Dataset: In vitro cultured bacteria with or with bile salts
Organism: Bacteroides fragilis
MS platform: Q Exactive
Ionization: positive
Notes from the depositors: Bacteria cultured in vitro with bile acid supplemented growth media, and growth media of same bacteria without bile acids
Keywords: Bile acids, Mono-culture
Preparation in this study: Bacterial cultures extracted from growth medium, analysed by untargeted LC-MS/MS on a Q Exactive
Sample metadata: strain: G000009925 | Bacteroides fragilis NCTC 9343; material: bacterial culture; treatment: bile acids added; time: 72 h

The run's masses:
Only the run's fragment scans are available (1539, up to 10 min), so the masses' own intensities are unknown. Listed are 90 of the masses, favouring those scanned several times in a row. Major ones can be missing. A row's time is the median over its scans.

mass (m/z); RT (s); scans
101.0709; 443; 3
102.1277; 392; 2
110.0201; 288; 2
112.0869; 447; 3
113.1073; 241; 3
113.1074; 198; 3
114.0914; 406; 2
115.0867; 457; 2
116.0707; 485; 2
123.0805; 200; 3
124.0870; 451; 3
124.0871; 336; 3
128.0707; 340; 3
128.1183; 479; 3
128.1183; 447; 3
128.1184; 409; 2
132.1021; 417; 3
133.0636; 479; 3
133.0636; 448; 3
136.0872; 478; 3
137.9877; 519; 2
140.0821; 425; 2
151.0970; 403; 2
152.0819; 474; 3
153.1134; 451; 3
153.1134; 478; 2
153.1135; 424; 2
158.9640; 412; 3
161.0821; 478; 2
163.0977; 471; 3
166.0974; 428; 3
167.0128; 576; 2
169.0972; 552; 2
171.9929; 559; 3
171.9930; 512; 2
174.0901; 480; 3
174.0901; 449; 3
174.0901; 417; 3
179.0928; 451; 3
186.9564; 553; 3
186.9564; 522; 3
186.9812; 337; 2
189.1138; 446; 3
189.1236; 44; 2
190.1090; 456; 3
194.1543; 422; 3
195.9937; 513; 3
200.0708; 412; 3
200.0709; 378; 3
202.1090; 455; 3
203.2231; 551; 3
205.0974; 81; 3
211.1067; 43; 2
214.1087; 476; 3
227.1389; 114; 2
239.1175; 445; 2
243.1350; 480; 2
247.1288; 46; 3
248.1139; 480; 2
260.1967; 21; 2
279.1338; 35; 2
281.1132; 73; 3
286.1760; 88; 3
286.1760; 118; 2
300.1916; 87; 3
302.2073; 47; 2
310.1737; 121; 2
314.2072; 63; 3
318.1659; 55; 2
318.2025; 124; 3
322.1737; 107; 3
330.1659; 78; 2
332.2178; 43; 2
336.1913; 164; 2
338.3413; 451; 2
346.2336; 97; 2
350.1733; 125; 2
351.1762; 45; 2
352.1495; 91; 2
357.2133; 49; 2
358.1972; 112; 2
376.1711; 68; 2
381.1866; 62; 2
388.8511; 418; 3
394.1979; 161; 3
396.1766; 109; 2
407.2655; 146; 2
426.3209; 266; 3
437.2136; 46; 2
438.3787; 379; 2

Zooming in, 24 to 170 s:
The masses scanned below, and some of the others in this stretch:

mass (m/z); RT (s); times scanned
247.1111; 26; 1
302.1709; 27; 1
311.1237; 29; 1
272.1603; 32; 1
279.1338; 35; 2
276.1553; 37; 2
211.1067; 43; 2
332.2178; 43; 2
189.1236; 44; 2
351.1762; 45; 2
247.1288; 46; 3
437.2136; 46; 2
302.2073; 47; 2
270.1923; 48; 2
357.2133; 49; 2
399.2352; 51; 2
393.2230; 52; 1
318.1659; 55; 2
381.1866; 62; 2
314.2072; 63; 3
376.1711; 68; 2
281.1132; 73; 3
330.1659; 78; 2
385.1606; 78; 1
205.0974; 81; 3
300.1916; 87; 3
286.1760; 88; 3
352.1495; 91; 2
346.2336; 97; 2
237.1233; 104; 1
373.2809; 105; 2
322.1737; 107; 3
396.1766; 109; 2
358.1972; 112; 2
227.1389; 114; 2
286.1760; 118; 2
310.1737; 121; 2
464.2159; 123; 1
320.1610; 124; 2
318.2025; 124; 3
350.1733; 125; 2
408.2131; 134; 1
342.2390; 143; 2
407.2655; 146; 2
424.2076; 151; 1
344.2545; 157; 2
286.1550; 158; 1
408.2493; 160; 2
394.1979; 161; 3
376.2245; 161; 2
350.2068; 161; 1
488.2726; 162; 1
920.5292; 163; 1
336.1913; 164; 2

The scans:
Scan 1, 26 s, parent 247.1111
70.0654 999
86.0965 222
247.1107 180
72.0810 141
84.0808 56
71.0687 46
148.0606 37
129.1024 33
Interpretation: Ion formula C10H19N2O3S+; adduct and structure open. Estimated probability 1.00. Class: Carboxylic acids and derivatives.
Assigned peaks: 70.0654 = C4H8N+ | 72.0810 = C4H10N+ | 84.0808 = C5H10N+ | 86.0965 = C5H12N+ | 247.1107 = precursor

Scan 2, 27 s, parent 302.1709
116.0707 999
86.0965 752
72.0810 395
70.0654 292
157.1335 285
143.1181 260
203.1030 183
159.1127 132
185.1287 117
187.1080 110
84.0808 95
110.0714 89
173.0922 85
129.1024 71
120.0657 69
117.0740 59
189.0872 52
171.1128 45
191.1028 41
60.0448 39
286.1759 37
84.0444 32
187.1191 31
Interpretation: [M+H]+ of C13H23N3O5; a weak lead is Ser-Val-Pro, CC(C)C(NC(=O)C(N)CO)C(=O)N1CCCC1C(=O)O or something close to it. Estimated probability 0.62. Class: Carboxylic acids and derivatives.
Assigned peaks: 70.0654 = C4H8N+ | 72.0810 = C4H10N+ | 84.0808 = C5H10N+ | 86.0965 = C5H12N+ | 110.0714 = C5H8N3+ | 116.0707 = C5H10NO2+ | 120.0657 = C4H10NO3+ | 129.1024 = C6H13N2O+ | 143.1181 = C7H15N2O+ | 157.1335 = C8H17N2O+ | 159.1127 = C7H15N2O2+ | 171.1128 = C8H15N2O2+ | 173.0922 = C7H13N2O3+ | 185.1287 = C9H17N2O2+ | 187.1080 = C8H15N2O3+ | 189.0872 = C7H13N2O4+ | 191.1028 = C7H15N2O4+ | 203.1030 = C8H15N2O4+ loss of C5H9NO

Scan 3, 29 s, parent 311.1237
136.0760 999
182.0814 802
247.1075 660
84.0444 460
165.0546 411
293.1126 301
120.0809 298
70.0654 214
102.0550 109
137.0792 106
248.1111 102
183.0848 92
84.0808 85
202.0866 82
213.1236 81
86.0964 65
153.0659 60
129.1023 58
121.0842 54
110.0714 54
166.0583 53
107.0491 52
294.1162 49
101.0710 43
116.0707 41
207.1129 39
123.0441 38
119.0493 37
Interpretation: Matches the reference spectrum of alpha-Glutamyl-Tyrosine. Formula C14H18N2O6, ion [M+H]+, structure NC(CCC(=O)O)C(=O)NC(Cc1ccc(O)cc1)C(=O)O.
Assigned peaks: 84.0444 = C4H6NO+ | 84.0808 = C5H10N+ | 86.0964 = C5H12N+ | 101.0710 = C4H9N2O+ | 102.0550 = C4H8NO2+ (*C(N)CCC(=O)O) | 107.0491 = C7H7O+ hydroxybenzyl | 116.0707 = C5H10NO2+ | 119.0493 = C8H7O+ | 120.0809 = C8H10N+ phenylalanine immonium | 123.0441 = C7H7O2+ | 129.1023 = C6H13N2O+ | 136.0760 = C8H10NO+ tyrosine immonium | 153.0659 = C7H9N2O2+ | 165.0546 = C9H9O3+ (*C(Cc1ccc(O)cc1)C(=O)O) | 182.0814 = C9H12NO3+ (*NC(Cc1ccc(O)cc1)C(=O)O) | 202.0866 = C12H12NO2+ | 213.1236 = C10H17N2O3+ loss of C4H2O3 | 247.1075 = C13H15N2O3+ loss of CH2O2 + H2O | 293.1126 = C14H17N2O5+ loss of H2O

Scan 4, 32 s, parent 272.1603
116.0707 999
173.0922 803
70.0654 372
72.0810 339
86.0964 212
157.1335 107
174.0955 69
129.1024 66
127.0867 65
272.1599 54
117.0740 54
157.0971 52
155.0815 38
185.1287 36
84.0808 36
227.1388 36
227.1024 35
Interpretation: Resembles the [M+H]+ spectrum of H-Gly-Gly-Pro-OH (NCC(=O)NCC(=O)N1CCCC1C(=O)O, m/z 230.1135); the precursor differs by +C3H6. So [M+H]+ of C12H21N3O4. The link is tentative.
Assigned peaks: 70.0654 = C4H8N+ | 116.0707 = C5H10NO2+ | 127.0867 = C6H11N2O+ | 129.1024 = C6H13N2O+ | 155.0815 = C7H11N2O2+ | 157.0971 = C7H13N2O2+ | 173.0922 = C7H13N2O3+ loss of C5H9NO | 227.1388 = C11H19N2O3+ loss of CH3NO | 272.1599 = precursor

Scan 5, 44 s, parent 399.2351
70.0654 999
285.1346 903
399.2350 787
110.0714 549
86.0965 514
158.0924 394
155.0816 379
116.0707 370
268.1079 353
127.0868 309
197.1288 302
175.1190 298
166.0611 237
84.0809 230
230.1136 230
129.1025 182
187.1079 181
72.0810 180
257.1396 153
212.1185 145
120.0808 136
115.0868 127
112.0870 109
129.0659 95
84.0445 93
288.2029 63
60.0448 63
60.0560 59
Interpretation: C17H31N6O5+; most likely C17H30N6O5 as [M+H]+. No structure assigned. Estimated probability 0.83.
Assigned peaks: 60.0448 = C2H6NO+ | 70.0654 = C4H8N+ | 72.0810 = C4H10N+ | 84.0445 = C4H6NO+ | 84.0809 = C5H10N+ | 86.0965 = C5H12N+ | 110.0714 = C5H8N3+ | 112.0870 = C5H10N3+ | 115.0868 = C5H11N2O+ | 116.0707 = C5H10NO2+ | 120.0808 = C8H10N+ | 127.0868 = C6H11N2O+ | 129.0659 = C5H9N2O2+ | 129.1025 = C6H13N2O+ | 155.0816 = C7H11N2O2+ | 158.0924 = C6H12N3O2+ | 166.0611 = C7H8N3O2+ | 175.1190 = C6H15N4O2+ | 187.1079 = C8H15N2O3+ | 197.1288 = C10H17N2O2+ | 212.1185 = C13H14N3+ | 230.1136 = C9H16N3O4+ | 257.1396 = C14H17N4O+ | 285.1346 = C15H17N4O2+ | 288.2029 = C12H26N5O3+ | 399.2350 = precursor

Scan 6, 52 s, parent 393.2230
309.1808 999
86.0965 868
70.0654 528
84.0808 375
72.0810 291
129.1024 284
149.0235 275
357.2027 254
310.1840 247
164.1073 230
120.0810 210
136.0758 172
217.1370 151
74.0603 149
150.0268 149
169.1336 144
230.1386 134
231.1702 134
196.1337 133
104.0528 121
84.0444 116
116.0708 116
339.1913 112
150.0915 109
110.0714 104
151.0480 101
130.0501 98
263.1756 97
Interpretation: Best ion formula, uncertain: C17H33N2O8+. Estimated probability 0.74.
Assigned peaks: 70.0654 = C4H8N+ | 72.0810 = C4H10N+ | 74.0603 = C3H8NO+ | 84.0444 = C4H6NO+ | 84.0808 = C5H10N+ | 86.0965 = C5H12N+ | 116.0708 = C5H10NO2+ | 120.0810 = C8H10N+ | 129.1024 = C6H13N2O+ | 130.0501 = C5H8NO3+ | 136.0758 = C8H10NO+ | 149.0235 = C8H5O3+ | 150.0915 = C9H12NO+ | 164.1073 = C10H14NO+ | 169.1336 = C9H17N2O+ | 196.1337 = C11H18NO2+ | 230.1386 = C11H20NO4+ | 231.1702 = C11H23N2O3+ | 263.1756 = C15H23N2O2+ | 309.1808 = C16H25N2O4+ | 339.1913 = C17H27N2O5+ loss of 3 H2O | 357.2027 = C17H29N2O6+ loss of 2 H2O

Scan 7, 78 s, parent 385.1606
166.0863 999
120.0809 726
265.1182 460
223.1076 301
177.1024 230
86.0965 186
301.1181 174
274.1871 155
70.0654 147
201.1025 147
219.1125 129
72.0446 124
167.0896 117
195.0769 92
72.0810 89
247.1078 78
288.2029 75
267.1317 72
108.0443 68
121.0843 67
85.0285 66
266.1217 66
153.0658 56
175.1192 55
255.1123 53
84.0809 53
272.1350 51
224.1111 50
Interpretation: C17H25N2O8+; most likely C17H24N2O8 as [M+H]+. No structure assigned. Estimated probability 0.99. Class: Carboxylic acids and derivatives.
Assigned peaks: 70.0654 = C4H8N+ | 72.0446 = C3H6NO+ | 72.0810 = C4H10N+ | 84.0809 = C5H10N+ | 85.0285 = C4H5O2+ | 86.0965 = C5H12N+ | 108.0443 = C6H6NO+ | 120.0809 = C8H10N+ | 153.0658 = C7H9N2O2+ | 166.0863 = C9H12NO2+ | 177.1024 = C10H13N2O+ | 195.0769 = C9H11N2O3+ | 201.1025 = C12H13N2O+ | 219.1125 = C12H15N2O2+ | 223.1076 = C11H15N2O3+ | 247.1078 = C13H15N2O3+ | 255.1123 = C15H15N2O2+ | 265.1182 = C13H17N2O4+ | 301.1181 = C16H17N2O4+
Structure candidates for C17H24N2O8 [M+H]+, most likely first: O=C(CNC1OC(CO)C(O)C(O)C1O)NC(Cc1ccccc1)C(=O)O (in silico) (0.15) | NCC(=O)NC(Cc1ccccc1)C(=O)OC1OC(CO)C(O)C(O)C1O (in silico) (0.03) | not listed (0.82)

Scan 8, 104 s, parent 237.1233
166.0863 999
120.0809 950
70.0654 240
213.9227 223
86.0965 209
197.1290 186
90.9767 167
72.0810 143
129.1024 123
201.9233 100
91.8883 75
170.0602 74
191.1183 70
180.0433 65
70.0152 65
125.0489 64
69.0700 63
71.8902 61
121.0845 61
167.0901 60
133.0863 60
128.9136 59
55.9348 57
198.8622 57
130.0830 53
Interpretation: [M+H]+ of C12H16N2O3; a weak lead is Ala-phe, CC(N)C(=O)NC(Cc1ccccc1)C(=O)O or something close to it. Estimated probability 0.58.
Assigned peaks: 69.0700 = C5H9+ | 70.0654 = C4H8N+ | 72.0810 = C4H10N+ | 86.0965 = C5H12N+ | 120.0809 = C8H10N+ | 129.1024 = C6H13N2O+ | 166.0863 = C9H12NO2+ loss of C3H5NO | 170.0602 = C11H8NO+ | 191.1183 = C11H15N2O+ loss of CH2O2
Structure candidates for C12H16N2O3 [M+H]+, most likely first: Ala-phe, CC(N)C(=O)NC(Cc1ccccc1)C(=O)O (0.43) | not listed (0.57)

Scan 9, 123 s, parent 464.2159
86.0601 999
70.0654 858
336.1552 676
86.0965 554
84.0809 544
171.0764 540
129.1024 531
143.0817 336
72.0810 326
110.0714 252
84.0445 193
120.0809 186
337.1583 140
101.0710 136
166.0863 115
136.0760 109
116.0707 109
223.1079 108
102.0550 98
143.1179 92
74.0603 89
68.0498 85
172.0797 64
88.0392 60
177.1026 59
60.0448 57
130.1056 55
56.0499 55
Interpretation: Small ions: 171.0764 C7H11N2O3+, 143.1179 C7H15N2O+, 143.0817 C6H11N2O2+, 136.0760 C8H10NO+, 129.1024 C6H13N2O+, 120.0809 C8H10N+, 116.0707 C5H10NO2+, 110.0714 C5H8N3+, 102.0550 C4H8NO2+, 101.0710 C4H9N2O+, 88.0392 C3H6NO2+, 86.0965 C5H12N+, 86.0601 C4H8NO+, 84.0809 C5H10N+, 84.0445 C4H6NO+, 74.0603 C3H8NO+, 72.0810 C4H10N+, 70.0654 C4H8N+, 68.0498 C4H6N+, 60.0448 C2H6NO+, 56.0499 C3H6N+.

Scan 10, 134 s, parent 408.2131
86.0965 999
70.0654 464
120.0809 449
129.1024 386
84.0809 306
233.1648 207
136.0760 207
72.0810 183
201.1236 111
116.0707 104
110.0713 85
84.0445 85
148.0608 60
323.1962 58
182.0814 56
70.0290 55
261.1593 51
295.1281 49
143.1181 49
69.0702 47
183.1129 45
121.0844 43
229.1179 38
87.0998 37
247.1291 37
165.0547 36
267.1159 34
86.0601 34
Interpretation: C20H30N3O6+; most likely C20H29N3O6 as [M+H]+. No structure assigned. Estimated probability 0.98.
Assigned peaks: 69.0702 = C5H9+ | 70.0290 = C3H4NO+ | 70.0654 = C4H8N+ | 72.0810 = C4H10N+ | 84.0445 = C4H6NO+ | 84.0809 = C5H10N+ | 86.0965 = C5H12N+ | 110.0713 = C5H8N3+ | 116.0707 = C5H10NO2+ | 120.0809 = C8H10N+ | 129.1024 = C6H13N2O+ | 136.0760 = C8H10NO+ | 143.1181 = C7H15N2O+ | 148.0608 = C5H10NO4+ | 182.0814 = C9H12NO3+ | 183.1129 = C9H15N2O2+ | 201.1236 = C9H17N2O3+ | 233.1648 = C14H21N2O+ | 261.1593 = C15H21N2O2+ | 295.1281 = C14H19N2O5+ | 323.1962 = C17H27N2O4+ loss of C3H3NO2
Structure candidates for C20H29N3O6 [M+H]+, most likely first: Ile-Phe-Glu, CCC(C)C(N)C(=O)NC(Cc1ccccc1)C(=O)NC(CCC(=O)O)C(=O)O (0.17) | Leu-Phe-Glu, CC(C)CC(N)C(=O)NC(Cc1ccccc1)C(=O)NC(CCC(=O)O)C(=O)O (0.12) | not listed (0.71)

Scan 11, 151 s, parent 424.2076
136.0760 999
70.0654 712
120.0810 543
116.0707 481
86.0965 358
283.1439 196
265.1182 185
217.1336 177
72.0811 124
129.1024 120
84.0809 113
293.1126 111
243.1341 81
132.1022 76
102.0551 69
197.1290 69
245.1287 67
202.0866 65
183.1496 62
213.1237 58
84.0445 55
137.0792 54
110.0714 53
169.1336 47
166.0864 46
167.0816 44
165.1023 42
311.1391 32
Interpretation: [M+H]+ of C20H29N3O7; a weak lead is Tyr-Ile-Glu, CCC(C)C(NC(=O)C(N)Cc1ccc(O)cc1)C(=O)NC(CCC(=O)O)C(=O)O or something close to it. Estimated probability 0.51.
Assigned peaks: 70.0654 = C4H8N+ | 72.0811 = C4H10N+ | 84.0445 = C4H6NO+ | 84.0809 = C5H10N+ | 86.0965 = C5H12N+ | 102.0551 = C4H8NO2+ | 110.0714 = C5H8N3+ | 116.0707 = C5H10NO2+ | 120.0810 = C8H10N+ | 129.1024 = C6H13N2O+ | 132.1022 = C6H14NO2+ | 136.0760 = C8H10NO+ | 165.1023 = C9H13N2O+ | 166.0864 = C9H12NO2+ | 167.0816 = C8H11N2O2+ | 169.1336 = C9H17N2O+ | 183.1496 = C10H19N2O+ | 197.1290 = C10H17N2O2+ | 202.0866 = C12H12NO2+ | 213.1237 = C10H17N2O3+ | 217.1336 = C13H17N2O+ | 243.1341 = C11H19N2O4+ | 245.1287 = C14H17N2O2+ | 265.1182 = C13H17N2O4+ | 283.1439 = C17H19N2O2+ | 293.1126 = C14H17N2O5+

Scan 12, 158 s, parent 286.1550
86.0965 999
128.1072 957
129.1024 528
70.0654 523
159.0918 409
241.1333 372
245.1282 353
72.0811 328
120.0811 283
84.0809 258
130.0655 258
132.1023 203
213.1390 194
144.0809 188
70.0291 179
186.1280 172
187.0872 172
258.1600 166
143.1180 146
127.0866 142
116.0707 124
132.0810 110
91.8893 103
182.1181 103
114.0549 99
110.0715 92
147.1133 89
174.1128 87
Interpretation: Best ion formula, uncertain: C16H20N3O2+. Estimated probability 0.76.
Assigned peaks: 70.0291 = C3H4NO+ | 70.0654 = C4H8N+ | 72.0811 = C4H10N+ | 84.0809 = C5H10N+ | 86.0965 = C5H12N+ | 110.0715 = C5H8N3+ | 114.0549 = C5H8NO2+ | 116.0707 = C5H10NO2+ | 120.0811 = C8H10N+ | 127.0866 = C6H11N2O+ | 128.1072 = C7H14NO+ | 129.1024 = C6H13N2O+ | 130.0655 = C9H8N+ | 132.0810 = C9H10N+ | 132.1023 = C6H14NO2+ | 143.1180 = C7H15N2O+ | 144.0809 = C10H10N+ | 147.1133 = C6H15N2O2+ | 159.0918 = C10H11N2+ | 182.1181 = C10H16NO2+ | 186.1280 = C13H16N+ | 187.0872 = C11H11N2O+ loss of C5H9NO | 213.1390 = C14H17N2+ loss of C2H3NO2 | 241.1333 = C15H17N2O+ loss of CH3NO | 245.1282 = C14H17N2O2+ loss of C2H3N | 258.1600 = C15H20N3O+ loss of CO

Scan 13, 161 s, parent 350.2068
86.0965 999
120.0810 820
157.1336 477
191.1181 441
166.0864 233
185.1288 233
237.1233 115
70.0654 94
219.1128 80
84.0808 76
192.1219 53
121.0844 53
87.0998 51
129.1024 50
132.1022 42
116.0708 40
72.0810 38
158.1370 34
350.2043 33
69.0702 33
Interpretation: C18H28N3O4+; most likely C18H27N3O4 as [M+H]+. No structure assigned. Estimated probability 0.97.
Assigned peaks: 70.0654 = C4H8N+ | 84.0808 = C5H10N+ | 86.0965 = C5H12N+ | 116.0708 = C5H10NO2+ | 120.0810 = C8H10N+ | 129.1024 = C6H13N2O+ | 132.1022 = C6H14NO2+ | 157.1336 = C8H17N2O+ | 166.0864 = C9H12NO2+ | 185.1288 = C9H17N2O2+ | 191.1181 = C11H15N2O+ | 219.1128 = C12H15N2O2+ | 237.1233 = C12H17N2O3+ | 350.2043 = precursor
Structure candidates for C18H27N3O4 [M+H]+, most likely first: Ala-Phe-Leu, CC(C)CC(NC(=O)C(Cc1ccccc1)NC(=O)C(C)N)C(=O)O (0.16) | Ala-Phe-Ile, CCC(C)C(NC(=O)C(Cc1ccccc1)NC(=O)C(C)N)C(=O)O (0.12) | not listed (0.72)

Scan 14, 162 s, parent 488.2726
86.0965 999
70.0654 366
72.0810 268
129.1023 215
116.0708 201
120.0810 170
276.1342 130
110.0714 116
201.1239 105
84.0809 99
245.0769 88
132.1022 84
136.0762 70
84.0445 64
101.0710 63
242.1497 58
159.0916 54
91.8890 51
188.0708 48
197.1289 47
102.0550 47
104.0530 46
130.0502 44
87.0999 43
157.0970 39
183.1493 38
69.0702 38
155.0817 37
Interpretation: Small ions: 159.0916 C10H11N2+, 136.0762 C8H10NO+, 132.1022 C6H14NO2+, 129.1023 C6H13N2O+, 120.0810 C8H10N+, 116.0708 C5H10NO2+, 110.0714 C5H8N3+, 101.0710 C4H9N2O+, 86.0965 C5H12N+, 84.0809 C5H10N+, 84.0445 C4H6NO+, 72.0810 C4H10N+, 70.0654 C4H8N+. Ranked ion formulas (unconfirmed): C24H39N3NaO6+, score 0.16.

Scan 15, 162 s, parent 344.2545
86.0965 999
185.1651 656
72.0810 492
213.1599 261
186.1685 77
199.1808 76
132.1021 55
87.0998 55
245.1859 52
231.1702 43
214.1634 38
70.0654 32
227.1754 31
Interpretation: C17H34N3O4+; most likely C17H33N3O4 as [M+H]+. No structure assigned. Estimated probability 0.99. Class: Polypeptides.
Assigned peaks: 72.0810 = C4H10N+ | 86.0965 = C5H12N+ | 132.1021 = C6H14NO2+ | 185.1651 = C10H21N2O+ | 199.1808 = C11H23N2O+ | 213.1599 = C11H21N2O2+ | 231.1702 = C11H23N2O3+ | 245.1859 = C12H25N2O3+ loss of C5H9NO
Structure candidates for C17H33N3O4 [M+H]+, most likely first: Val-Ile-Ile, CCC(C)C(NC(=O)C(NC(=O)C(N)C(C)C)C(C)CC)C(=O)O (0.06) | Val-Ile-Leu, CCC(C)C(NC(=O)C(N)C(C)C)C(=O)NC(CC(C)C)C(=O)O (0.04) | Val-Leu-Ile, CCC(C)C(NC(=O)C(CC(C)C)NC(=O)C(N)C(C)C)C(=O)O (0.03) | not listed (0.87)

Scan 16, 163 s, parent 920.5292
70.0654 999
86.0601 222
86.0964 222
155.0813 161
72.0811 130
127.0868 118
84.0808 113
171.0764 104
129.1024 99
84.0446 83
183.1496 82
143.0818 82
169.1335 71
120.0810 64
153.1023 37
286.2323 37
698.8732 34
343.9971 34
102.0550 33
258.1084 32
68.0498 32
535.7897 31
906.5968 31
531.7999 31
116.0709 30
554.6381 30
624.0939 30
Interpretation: Small ions: 171.0764 C7H11N2O3+, 169.1335 C9H17N2O+, 155.0813 C7H11N2O2+, 143.0818 C6H11N2O2+, 129.1024 C6H13N2O+, 127.0868 C6H11N2O+, 120.0810 C8H10N+, 86.0964 C5H12N+, 86.0601 C4H8NO+, 84.0808 C5H10N+, 84.0446 C4H6NO+, 72.0811 C4H10N+, 70.0654 C4H8N+.

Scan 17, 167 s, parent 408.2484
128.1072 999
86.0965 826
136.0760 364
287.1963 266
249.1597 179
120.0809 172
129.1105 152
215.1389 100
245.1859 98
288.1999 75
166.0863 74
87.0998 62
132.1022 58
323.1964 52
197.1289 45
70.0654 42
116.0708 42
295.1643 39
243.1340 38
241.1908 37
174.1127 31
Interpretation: [M+H]+ of C21H33N3O5; a weak lead is Tyr-Leu-Ile, CCC(C)C(NC(=O)C(CC(C)C)NC(=O)C(N)Cc1ccc(O)cc1)C(=O)O or something close to it. Estimated probability 0.51.
Assigned peaks: 70.0654 = C4H8N+ | 86.0965 = C5H12N+ | 116.0708 = C5H10NO2+ | 120.0809 = C8H10N+ | 128.1072 = C7H14NO+ | 132.1022 = C6H14NO2+ | 136.0760 = C8H10NO+ | 166.0863 = C9H12NO2+ | 197.1289 = C10H17N2O2+ | 215.1389 = C10H19N2O3+ | 245.1859 = C12H25N2O3+ | 249.1597 = C14H21N2O2+ | 287.1963 = C14H27N2O4+ | 323.1964 = C17H27N2O4+ loss of C4H7NO

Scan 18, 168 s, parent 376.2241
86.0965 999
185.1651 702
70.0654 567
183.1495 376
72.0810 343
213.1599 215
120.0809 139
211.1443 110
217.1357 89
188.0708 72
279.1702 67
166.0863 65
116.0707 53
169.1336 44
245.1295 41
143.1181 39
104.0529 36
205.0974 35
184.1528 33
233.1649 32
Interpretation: C20H30N3O4+; most likely C20H29N3O4 as [M+H]+. No structure assigned. Estimated probability 0.72.
Assigned peaks: 70.0654 = C4H8N+ | 72.0810 = C4H10N+ | 86.0965 = C5H12N+ | 116.0707 = C5H10NO2+ | 120.0809 = C8H10N+ | 166.0863 = C9H12NO2+ | 169.1336 = C9H17N2O+ | 183.1495 = C10H19N2O+ | 185.1651 = C10H21N2O+ | 188.0708 = C11H10NO2+ | 211.1443 = C11H19N2O2+ | 213.1599 = C11H21N2O2+ | 245.1295 = C14H17N2O2+ | 279.1702 = C15H23N2O3+ loss of C5H7NO

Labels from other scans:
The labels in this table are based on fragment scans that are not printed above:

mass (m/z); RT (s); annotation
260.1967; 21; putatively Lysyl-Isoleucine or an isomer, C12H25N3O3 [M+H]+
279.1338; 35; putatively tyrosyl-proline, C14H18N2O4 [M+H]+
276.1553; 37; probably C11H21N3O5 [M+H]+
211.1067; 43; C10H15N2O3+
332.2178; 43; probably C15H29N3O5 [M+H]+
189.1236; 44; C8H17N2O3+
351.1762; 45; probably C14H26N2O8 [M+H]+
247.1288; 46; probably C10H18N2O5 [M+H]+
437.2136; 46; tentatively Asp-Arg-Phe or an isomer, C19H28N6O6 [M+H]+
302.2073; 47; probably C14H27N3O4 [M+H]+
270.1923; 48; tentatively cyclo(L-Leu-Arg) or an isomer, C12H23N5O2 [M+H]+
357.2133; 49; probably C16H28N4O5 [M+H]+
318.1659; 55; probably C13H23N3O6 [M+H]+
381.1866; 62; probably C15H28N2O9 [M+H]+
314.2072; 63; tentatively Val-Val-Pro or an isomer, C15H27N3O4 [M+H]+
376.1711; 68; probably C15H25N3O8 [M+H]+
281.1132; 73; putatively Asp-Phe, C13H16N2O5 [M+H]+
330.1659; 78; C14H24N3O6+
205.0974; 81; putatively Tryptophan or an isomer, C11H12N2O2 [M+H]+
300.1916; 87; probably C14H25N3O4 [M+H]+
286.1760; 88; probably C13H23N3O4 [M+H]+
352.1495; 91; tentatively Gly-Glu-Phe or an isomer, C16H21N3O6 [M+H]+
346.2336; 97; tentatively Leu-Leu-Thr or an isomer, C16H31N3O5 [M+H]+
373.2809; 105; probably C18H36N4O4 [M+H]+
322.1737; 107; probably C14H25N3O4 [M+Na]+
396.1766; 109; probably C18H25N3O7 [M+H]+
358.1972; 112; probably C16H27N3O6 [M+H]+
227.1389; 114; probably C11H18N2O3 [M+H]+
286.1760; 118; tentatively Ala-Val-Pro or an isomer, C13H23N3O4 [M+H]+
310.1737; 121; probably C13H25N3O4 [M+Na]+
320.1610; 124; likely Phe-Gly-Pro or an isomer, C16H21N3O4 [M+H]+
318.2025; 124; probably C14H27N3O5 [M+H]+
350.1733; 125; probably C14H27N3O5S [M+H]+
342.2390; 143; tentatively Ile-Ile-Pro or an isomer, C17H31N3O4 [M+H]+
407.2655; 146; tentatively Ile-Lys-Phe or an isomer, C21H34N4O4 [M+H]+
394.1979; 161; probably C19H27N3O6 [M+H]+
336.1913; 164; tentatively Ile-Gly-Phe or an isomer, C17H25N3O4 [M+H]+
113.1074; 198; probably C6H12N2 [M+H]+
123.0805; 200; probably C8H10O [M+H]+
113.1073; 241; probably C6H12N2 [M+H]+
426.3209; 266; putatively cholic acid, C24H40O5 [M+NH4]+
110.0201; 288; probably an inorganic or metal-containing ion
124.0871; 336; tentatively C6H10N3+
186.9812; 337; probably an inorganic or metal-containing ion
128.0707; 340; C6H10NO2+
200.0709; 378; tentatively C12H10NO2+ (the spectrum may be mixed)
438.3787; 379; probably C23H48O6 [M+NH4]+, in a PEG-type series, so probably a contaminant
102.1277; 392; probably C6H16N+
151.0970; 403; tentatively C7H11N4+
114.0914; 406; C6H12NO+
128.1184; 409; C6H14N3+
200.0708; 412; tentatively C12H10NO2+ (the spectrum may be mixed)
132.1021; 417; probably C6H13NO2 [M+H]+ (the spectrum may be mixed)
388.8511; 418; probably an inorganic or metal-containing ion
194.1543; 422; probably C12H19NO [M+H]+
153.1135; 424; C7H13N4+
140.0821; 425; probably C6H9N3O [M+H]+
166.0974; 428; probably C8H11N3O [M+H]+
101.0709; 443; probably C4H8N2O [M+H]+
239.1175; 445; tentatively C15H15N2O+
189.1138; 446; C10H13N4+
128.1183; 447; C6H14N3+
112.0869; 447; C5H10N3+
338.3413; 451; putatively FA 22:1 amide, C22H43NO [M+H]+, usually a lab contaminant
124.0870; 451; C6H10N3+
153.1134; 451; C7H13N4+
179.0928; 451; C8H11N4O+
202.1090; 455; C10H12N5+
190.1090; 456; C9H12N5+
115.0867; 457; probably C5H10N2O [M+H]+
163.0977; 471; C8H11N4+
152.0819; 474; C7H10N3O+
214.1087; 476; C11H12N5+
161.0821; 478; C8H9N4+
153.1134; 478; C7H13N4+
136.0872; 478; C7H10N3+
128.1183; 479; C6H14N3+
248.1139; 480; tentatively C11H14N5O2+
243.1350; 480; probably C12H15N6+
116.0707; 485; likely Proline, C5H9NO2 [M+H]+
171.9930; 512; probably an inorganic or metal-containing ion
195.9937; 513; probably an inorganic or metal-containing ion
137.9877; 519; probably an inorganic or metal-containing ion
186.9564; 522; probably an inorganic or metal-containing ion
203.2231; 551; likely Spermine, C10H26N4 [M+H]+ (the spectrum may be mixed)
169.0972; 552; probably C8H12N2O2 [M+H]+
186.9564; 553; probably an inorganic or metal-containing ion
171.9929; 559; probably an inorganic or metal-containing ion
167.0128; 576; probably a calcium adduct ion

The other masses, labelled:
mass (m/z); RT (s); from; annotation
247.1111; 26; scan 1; C10H19N2O3S+
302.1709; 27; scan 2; tentatively Ser-Val-Pro or an isomer, C13H23N3O5 [M+H]+
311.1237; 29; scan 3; putatively alpha-Glutamyl-Tyrosine, C14H18N2O6 [M+H]+
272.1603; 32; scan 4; probably C12H21N3O4 [M+H]+
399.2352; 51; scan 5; probably C17H30N6O5 [M+H]+
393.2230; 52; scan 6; tentatively C17H33N2O8+
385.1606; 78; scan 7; probably C17H24N2O8 [M+H]+
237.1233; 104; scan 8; tentatively Ala-phe or an isomer, C12H16N2O3 [M+H]+
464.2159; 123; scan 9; no label
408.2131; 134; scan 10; probably C20H29N3O6 [M+H]+
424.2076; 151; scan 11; tentatively Tyr-Ile-Glu or an isomer, C20H29N3O7 [M+H]+
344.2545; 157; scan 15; probably C17H33N3O4 [M+H]+
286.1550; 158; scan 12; tentatively C16H20N3O2+
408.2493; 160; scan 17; tentatively Tyr-Leu-Ile or an isomer, C21H33N3O5 [M+H]+
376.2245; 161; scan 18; probably C20H29N3O4 [M+H]+
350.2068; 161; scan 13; probably C18H27N3O4 [M+H]+
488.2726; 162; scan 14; no label
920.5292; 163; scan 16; no label
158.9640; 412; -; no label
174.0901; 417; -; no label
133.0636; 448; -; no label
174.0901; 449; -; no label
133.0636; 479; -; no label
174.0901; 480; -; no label